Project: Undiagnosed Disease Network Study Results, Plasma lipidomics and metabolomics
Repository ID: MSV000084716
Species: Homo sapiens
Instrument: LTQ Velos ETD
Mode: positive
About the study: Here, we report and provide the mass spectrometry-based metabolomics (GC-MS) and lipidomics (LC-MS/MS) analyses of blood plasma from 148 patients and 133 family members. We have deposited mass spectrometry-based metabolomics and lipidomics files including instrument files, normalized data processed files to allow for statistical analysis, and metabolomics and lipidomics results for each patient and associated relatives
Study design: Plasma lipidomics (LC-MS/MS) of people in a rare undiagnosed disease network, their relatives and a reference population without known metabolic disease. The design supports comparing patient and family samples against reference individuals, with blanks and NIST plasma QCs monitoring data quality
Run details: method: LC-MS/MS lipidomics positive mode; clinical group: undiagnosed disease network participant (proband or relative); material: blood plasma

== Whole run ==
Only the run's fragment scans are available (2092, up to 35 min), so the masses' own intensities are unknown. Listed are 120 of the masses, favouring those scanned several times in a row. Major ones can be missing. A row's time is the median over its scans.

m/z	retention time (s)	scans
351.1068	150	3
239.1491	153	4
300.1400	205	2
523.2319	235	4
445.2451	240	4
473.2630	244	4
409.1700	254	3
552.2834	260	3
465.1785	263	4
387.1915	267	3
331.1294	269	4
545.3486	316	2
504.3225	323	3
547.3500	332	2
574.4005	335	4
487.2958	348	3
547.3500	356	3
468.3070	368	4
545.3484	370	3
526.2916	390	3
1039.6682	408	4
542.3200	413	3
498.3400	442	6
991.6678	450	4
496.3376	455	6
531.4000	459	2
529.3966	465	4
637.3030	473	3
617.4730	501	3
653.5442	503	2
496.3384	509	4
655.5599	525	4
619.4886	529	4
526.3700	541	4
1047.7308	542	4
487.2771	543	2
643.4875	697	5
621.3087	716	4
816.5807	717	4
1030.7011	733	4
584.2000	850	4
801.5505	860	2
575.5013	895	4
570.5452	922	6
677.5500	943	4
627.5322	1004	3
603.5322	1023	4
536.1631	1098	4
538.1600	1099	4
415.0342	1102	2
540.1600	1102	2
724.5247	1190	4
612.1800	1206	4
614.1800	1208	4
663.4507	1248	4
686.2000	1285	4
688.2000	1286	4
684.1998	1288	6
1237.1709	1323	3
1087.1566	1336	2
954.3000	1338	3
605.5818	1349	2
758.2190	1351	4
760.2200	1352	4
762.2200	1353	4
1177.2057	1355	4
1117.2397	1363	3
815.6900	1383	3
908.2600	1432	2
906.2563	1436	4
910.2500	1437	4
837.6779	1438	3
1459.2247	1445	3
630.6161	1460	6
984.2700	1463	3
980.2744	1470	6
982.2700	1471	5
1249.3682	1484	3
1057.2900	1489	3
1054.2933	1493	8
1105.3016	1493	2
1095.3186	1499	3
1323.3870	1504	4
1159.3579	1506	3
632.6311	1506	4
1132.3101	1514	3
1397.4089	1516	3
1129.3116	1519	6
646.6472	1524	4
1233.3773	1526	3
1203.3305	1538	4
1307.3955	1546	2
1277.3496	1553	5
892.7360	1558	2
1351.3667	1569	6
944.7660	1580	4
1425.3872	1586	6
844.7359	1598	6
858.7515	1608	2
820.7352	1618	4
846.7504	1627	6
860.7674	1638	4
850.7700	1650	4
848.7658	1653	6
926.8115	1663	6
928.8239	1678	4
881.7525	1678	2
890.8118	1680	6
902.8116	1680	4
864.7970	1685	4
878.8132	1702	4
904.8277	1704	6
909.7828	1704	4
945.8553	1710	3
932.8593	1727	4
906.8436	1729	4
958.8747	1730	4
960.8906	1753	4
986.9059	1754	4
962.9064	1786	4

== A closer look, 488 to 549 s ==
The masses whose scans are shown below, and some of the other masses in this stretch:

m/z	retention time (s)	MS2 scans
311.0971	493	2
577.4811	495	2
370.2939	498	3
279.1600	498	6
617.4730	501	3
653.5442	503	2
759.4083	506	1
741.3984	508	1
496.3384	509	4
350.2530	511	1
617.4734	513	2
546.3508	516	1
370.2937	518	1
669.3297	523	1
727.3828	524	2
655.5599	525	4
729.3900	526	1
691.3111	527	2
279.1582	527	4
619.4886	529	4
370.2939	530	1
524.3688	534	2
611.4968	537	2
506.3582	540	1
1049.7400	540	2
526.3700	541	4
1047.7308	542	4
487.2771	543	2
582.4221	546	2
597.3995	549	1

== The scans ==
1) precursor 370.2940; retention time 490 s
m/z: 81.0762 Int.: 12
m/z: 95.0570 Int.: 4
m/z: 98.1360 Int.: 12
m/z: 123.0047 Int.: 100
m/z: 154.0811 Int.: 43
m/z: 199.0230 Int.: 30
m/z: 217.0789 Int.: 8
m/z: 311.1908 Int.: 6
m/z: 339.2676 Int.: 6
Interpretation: Best ion formula, uncertain: C21H40NO4+. This scan alone may not settle the call. Much of the strong signal is not assigned to this ion.

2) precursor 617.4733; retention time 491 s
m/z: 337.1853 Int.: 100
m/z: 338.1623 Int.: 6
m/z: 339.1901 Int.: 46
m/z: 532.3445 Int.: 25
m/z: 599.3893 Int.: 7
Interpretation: Best ion formula, uncertain: C36H66NaO6+. This scan alone may not settle the call.

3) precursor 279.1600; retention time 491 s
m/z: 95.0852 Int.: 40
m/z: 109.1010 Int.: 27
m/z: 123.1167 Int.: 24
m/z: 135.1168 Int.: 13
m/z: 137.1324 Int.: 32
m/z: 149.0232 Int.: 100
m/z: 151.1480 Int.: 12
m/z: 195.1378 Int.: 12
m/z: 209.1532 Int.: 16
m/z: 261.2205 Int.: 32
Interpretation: Ion C16H23O4+, likely [M+H]+ of C16H22O4; structure open. (p = 0.97).
Annotated peaks: 95.0852 = C7H11+; 109.1010 = C8H13+; 123.1167 = C9H15+; 135.1168 = C10H15+; 137.1324 = C10H17+; 149.0232 = C8H5O3+; 151.1480 = C11H19+; 195.1378 = C12H19O2+; 209.1532 = C13H21O2+

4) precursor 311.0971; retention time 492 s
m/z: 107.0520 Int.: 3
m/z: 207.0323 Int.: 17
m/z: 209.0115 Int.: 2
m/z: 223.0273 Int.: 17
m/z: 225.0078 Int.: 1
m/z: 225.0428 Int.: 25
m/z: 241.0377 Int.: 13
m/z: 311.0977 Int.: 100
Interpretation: Reads as siloxane background ion. (p = 0.95)

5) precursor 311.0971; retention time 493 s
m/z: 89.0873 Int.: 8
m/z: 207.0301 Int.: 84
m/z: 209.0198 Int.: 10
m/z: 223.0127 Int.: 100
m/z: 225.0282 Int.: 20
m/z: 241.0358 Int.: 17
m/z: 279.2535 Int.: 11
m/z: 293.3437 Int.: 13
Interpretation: Reads as siloxane background ion. This scan alone may not settle the call. (p = 0.93)

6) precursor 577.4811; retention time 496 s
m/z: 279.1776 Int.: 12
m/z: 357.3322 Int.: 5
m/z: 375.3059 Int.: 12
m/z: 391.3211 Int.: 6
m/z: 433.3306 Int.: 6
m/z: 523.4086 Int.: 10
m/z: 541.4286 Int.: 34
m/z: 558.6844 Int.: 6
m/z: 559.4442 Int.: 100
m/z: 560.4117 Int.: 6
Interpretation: Ion formula C36H65O5+; adduct and structure open. This scan alone may not settle the call. Much of the strong signal is not assigned to this ion.

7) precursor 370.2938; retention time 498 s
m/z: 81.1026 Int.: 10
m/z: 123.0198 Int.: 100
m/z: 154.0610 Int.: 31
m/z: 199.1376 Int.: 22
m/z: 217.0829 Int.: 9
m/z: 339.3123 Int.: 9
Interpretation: Best ion formula, uncertain: C21H40NO4+. This scan alone may not settle the call. Much of the strong signal is not assigned to this ion.

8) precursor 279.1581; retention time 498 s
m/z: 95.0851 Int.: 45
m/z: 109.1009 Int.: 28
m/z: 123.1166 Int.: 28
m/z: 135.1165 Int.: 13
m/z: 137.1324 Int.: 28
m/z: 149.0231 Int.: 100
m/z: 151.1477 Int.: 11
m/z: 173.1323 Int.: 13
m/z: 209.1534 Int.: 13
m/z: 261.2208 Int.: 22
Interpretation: Ion C16H23O4+, likely [M+H]+ of C16H22O4; structure open. (p = 0.97).
Annotated peaks: 95.0851 = C7H11+; 109.1009 = C8H13+; 123.1166 = C9H15+; 135.1165 = C10H15+; 137.1324 = C10H17+; 149.0231 = C8H5O3+; 151.1477 = C11H19+; 173.1323 = C13H17+; 209.1534 = C13H21O2+

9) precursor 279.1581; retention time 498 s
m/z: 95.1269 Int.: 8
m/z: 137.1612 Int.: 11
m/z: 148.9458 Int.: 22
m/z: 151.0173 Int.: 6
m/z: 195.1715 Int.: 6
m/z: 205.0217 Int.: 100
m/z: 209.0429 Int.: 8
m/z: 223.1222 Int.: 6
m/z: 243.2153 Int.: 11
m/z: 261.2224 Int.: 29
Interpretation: Ion formula C16H23O4+; adduct and structure open. This scan alone may not settle the call. Much of the strong signal is not assigned to this ion.

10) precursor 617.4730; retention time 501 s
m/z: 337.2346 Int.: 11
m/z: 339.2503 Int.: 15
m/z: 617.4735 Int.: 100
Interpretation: Best ion formula, uncertain: C36H66NaO6+. (p = 0.68)

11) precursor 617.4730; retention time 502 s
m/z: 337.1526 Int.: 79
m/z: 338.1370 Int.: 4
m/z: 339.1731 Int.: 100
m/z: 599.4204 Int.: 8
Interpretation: Best ion formula, uncertain: C36H66NaO6+. This scan alone may not settle the call.

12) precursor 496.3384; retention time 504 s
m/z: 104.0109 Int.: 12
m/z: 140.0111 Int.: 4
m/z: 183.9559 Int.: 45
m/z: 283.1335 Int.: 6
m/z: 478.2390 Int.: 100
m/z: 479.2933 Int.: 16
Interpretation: Best ion formula, uncertain: C24H51NO7P+. Much of the strong signal is not assigned to this ion.

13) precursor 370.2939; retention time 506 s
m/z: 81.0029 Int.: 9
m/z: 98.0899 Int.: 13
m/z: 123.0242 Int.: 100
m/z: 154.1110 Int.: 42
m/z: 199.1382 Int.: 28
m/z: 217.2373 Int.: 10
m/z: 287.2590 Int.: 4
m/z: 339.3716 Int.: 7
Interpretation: Best ion formula, uncertain: C21H40NO4+. This scan alone may not settle the call.

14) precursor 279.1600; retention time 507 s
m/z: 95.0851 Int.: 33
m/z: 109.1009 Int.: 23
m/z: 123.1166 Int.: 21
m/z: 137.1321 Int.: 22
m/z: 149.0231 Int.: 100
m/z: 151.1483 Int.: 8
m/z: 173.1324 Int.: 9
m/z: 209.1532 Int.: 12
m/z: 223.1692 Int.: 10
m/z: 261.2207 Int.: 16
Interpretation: Ion C16H23O4+, likely [M+H]+ of C16H22O4; structure open. (p = 0.98).
Annotated peaks: 95.0851 = C7H11+; 109.1009 = C8H13+; 123.1166 = C9H15+; 137.1321 = C10H17+; 149.0231 = C8H5O3+; 151.1483 = C11H19+; 173.1324 = C13H17+; 209.1532 = C13H21O2+; 223.1692 = C14H23O2+

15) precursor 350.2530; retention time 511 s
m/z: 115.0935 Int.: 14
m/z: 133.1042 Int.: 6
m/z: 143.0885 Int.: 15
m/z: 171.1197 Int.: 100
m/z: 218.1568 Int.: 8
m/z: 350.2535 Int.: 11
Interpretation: Formula candidates: C18H40NOS2+ 0.17. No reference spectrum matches.

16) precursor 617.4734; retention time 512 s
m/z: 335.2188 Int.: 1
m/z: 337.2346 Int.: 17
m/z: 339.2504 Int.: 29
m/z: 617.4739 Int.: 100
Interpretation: Best ion formula, uncertain: C36H66NaO6+. (p = 0.68).
Annotated peaks: 335.2188 = C18H32NaO4+; 617.4739 = C36H66NaO6+ (precursor)

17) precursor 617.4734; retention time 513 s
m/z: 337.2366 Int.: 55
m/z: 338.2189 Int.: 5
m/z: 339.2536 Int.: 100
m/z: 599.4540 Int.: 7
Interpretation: Best ion formula, uncertain: C36H66NaO6+. This scan alone may not settle the call. (p = 0.66).
Annotated peaks: 337.2366 = C20H33O4+; 339.2536 = C20H35O4+

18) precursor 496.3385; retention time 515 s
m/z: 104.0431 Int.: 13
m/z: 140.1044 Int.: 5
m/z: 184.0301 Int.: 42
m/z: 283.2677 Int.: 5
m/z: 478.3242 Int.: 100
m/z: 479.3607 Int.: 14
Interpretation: Ion formula C24H51NO7P+; adduct and structure open. May be an in-source fragment.

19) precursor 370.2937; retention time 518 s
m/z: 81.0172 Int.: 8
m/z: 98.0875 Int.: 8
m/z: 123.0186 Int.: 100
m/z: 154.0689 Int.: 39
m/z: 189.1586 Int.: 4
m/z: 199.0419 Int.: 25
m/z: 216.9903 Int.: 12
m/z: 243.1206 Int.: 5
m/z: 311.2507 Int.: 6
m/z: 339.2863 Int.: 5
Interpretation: Best ion formula, uncertain: C21H40NO4+. This scan alone may not settle the call. Much of the strong signal is not assigned to this ion.

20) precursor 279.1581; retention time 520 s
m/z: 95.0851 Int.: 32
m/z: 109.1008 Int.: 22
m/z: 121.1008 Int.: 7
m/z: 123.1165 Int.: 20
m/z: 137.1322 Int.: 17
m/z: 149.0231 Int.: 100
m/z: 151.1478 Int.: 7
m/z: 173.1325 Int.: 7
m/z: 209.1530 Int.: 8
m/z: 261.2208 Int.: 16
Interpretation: Ion C16H23O4+, likely [M+H]+ of C16H22O4; structure open. (p = 0.98). Likely class: Benzene and substituted derivatives.
Annotated peaks: 95.0851 = C7H11+; 109.1008 = C8H13+; 121.1008 = C9H13+; 123.1165 = C9H15+; 137.1322 = C10H17+; 149.0231 = C8H5O3+; 151.1478 = C11H19+; 173.1325 = C13H17+; 209.1530 = C13H21O2+

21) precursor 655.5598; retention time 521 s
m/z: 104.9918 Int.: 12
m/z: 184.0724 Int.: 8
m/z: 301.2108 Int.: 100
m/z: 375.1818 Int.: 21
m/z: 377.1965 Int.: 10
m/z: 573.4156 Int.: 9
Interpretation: Best ion formula, uncertain: C38H75N2O6+. This scan alone may not settle the call. (p = 0.71).
Annotated peaks: 301.2108 = C15H29N2O4+

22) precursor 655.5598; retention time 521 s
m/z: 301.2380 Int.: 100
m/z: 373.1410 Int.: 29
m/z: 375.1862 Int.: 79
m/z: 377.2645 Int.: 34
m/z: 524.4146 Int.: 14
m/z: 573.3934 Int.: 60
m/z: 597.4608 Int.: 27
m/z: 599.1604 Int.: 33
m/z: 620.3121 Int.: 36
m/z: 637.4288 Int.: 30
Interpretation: Best ion formula, uncertain: C38H75N2O6+. This scan alone may not settle the call.

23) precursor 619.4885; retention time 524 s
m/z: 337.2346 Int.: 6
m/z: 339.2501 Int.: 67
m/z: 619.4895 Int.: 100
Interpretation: Best ion formula, uncertain: C36H68NaO6+. This scan alone may not settle the call. (p = 0.82).
Annotated peaks: 339.2501 = C18H36NaO4+; 619.4895 = C36H68NaO6+ (precursor)

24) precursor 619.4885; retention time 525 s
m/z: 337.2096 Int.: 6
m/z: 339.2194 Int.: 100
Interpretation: Best ion formula, uncertain: C36H68NaO6+. This scan alone may not settle the call.

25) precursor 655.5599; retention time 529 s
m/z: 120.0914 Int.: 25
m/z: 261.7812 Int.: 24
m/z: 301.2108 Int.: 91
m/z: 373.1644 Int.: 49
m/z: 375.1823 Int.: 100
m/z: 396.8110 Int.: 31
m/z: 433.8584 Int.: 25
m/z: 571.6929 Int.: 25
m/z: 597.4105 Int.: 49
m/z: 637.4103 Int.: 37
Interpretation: Best ion formula, uncertain: C38H75N2O6+. This scan alone may not settle the call.

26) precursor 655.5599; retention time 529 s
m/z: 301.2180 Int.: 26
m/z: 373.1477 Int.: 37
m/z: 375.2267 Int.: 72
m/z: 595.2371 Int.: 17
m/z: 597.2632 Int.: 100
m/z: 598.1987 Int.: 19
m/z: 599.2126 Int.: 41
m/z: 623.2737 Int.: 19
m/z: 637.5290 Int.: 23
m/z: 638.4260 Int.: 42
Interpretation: Best ion formula, uncertain: C38H75N2O6+. This scan alone may not settle the call.

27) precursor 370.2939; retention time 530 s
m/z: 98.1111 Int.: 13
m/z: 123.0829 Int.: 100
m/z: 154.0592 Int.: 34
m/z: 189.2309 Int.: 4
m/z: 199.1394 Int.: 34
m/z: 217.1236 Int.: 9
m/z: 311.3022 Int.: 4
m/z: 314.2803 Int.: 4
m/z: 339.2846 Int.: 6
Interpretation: Best ion formula, uncertain: C21H40NO4+. Much of the strong signal is not assigned to this ion.

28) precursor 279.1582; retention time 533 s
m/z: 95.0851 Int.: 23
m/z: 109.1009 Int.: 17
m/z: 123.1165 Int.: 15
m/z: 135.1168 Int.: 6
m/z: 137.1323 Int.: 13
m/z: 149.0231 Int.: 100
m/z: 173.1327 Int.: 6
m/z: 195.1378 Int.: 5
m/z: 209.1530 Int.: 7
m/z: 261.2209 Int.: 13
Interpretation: Ion C16H23O4+, likely [M+H]+ of C16H22O4; structure open. (p = 0.90).
Annotated peaks: 95.0851 = C7H11+; 109.1009 = C8H13+; 123.1165 = C9H15+; 135.1168 = C10H15+; 137.1323 = C10H17+; 149.0231 = C8H5O3+; 173.1327 = C13H17+; 195.1378 = C12H19O2+; 209.1530 = C13H21O2+

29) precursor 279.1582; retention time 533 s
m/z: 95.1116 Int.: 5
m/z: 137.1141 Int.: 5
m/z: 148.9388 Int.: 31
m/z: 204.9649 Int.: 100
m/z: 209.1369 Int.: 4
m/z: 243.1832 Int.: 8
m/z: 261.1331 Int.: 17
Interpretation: Ion formula C16H23O4+; adduct and structure open. This scan alone may not settle the call. Much of the strong signal is not assigned to this ion.

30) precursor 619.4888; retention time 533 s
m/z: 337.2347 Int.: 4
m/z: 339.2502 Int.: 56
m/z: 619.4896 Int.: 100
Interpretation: Best ion formula, uncertain: C36H68NaO6+. This scan alone may not settle the call. (p = 0.86)

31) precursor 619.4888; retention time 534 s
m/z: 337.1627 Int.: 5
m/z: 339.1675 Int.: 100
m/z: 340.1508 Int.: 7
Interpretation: Best ion formula, uncertain: C36H68NaO6+. This scan alone may not settle the call. Much of the strong signal is not assigned to this ion.

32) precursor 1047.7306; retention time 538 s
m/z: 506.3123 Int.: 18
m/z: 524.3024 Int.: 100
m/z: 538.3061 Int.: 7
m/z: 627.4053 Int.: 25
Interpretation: Best ion formula, uncertain: C52H109N2O14P2+. This scan alone may not settle the call. Much of the strong signal is not assigned to this ion.

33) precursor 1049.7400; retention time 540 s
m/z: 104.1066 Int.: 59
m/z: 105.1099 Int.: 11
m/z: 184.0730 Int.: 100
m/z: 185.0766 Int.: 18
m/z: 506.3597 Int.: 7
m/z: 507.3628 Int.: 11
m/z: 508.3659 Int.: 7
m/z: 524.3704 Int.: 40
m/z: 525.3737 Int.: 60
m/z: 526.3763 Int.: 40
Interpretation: Best ion formula, uncertain: C52H109N2O14P2+. The selected precursor is its M+2 isotope peak. (p = 0.80)

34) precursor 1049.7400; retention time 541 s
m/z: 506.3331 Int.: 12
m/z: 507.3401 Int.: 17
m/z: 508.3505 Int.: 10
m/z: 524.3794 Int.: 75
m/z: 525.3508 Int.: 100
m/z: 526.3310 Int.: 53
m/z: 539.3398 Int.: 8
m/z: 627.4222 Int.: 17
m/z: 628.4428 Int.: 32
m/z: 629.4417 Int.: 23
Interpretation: Best ion formula, uncertain: C52H109N2O14P2+. The selected precursor is its M+2 isotope peak.

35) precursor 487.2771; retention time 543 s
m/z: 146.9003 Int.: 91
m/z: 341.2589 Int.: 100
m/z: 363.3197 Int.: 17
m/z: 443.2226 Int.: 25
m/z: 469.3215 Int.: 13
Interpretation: Best ion formula, uncertain: C23H45NaO7P+. This scan alone may not settle the call.

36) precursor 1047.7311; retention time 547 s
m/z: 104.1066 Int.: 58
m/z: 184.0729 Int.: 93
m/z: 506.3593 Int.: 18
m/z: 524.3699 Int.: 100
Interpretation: Ion formula C52H109N2O14P2+; adduct and structure open. (p = 0.99).
Annotated peaks: 104.1066 = C5H14NO+; 184.0729 = C5H15NO4P+

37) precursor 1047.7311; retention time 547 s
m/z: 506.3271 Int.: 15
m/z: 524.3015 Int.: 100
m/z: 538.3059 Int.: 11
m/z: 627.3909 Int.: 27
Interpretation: Best ion formula, uncertain: C52H109N2O14P2+. This scan alone may not settle the call. Much of the strong signal is not assigned to this ion.

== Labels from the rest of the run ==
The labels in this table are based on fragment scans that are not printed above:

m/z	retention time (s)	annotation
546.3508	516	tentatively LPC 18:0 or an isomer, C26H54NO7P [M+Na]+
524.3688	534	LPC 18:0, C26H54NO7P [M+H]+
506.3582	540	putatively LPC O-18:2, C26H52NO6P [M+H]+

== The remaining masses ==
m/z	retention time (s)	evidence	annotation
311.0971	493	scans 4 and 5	probably a siloxane background ion
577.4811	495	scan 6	probably C36H65O5+ (the spectrum may be mixed)
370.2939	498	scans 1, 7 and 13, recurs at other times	tentatively C21H40NO4+ (the spectrum may be mixed) (perhaps background, or a peak's tail)
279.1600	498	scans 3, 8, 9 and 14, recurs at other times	probably C16H22O4 [M+H]+ (perhaps background, or a peak's tail)
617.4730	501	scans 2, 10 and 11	tentatively C36H66NaO6+
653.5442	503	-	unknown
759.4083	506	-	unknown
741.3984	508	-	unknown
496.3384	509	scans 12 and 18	tentatively C24H51NO7P+ (the spectrum may be mixed)
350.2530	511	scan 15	unknown
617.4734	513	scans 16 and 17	tentatively C36H66NaO6+
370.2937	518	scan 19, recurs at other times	tentatively C21H40NO4+ (the spectrum may be mixed) (perhaps background, or a peak's tail)
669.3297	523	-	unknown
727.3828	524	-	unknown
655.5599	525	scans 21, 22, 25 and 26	tentatively C38H75N2O6+
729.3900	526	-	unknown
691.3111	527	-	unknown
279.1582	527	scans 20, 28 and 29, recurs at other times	probably C16H22O4 [M+H]+ (perhaps background, or a peak's tail)
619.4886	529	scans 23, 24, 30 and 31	tentatively C36H68NaO6+
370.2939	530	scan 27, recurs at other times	tentatively C21H40NO4+ (the spectrum may be mixed) (perhaps background, or a peak's tail)
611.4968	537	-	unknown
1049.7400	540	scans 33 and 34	perhaps an isotope peak of C52H109N2O14P2+
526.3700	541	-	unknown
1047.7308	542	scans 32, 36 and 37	tentatively C52H109N2O14P2+ (the spectrum may be mixed)
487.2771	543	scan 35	tentatively C23H45NaO7P+
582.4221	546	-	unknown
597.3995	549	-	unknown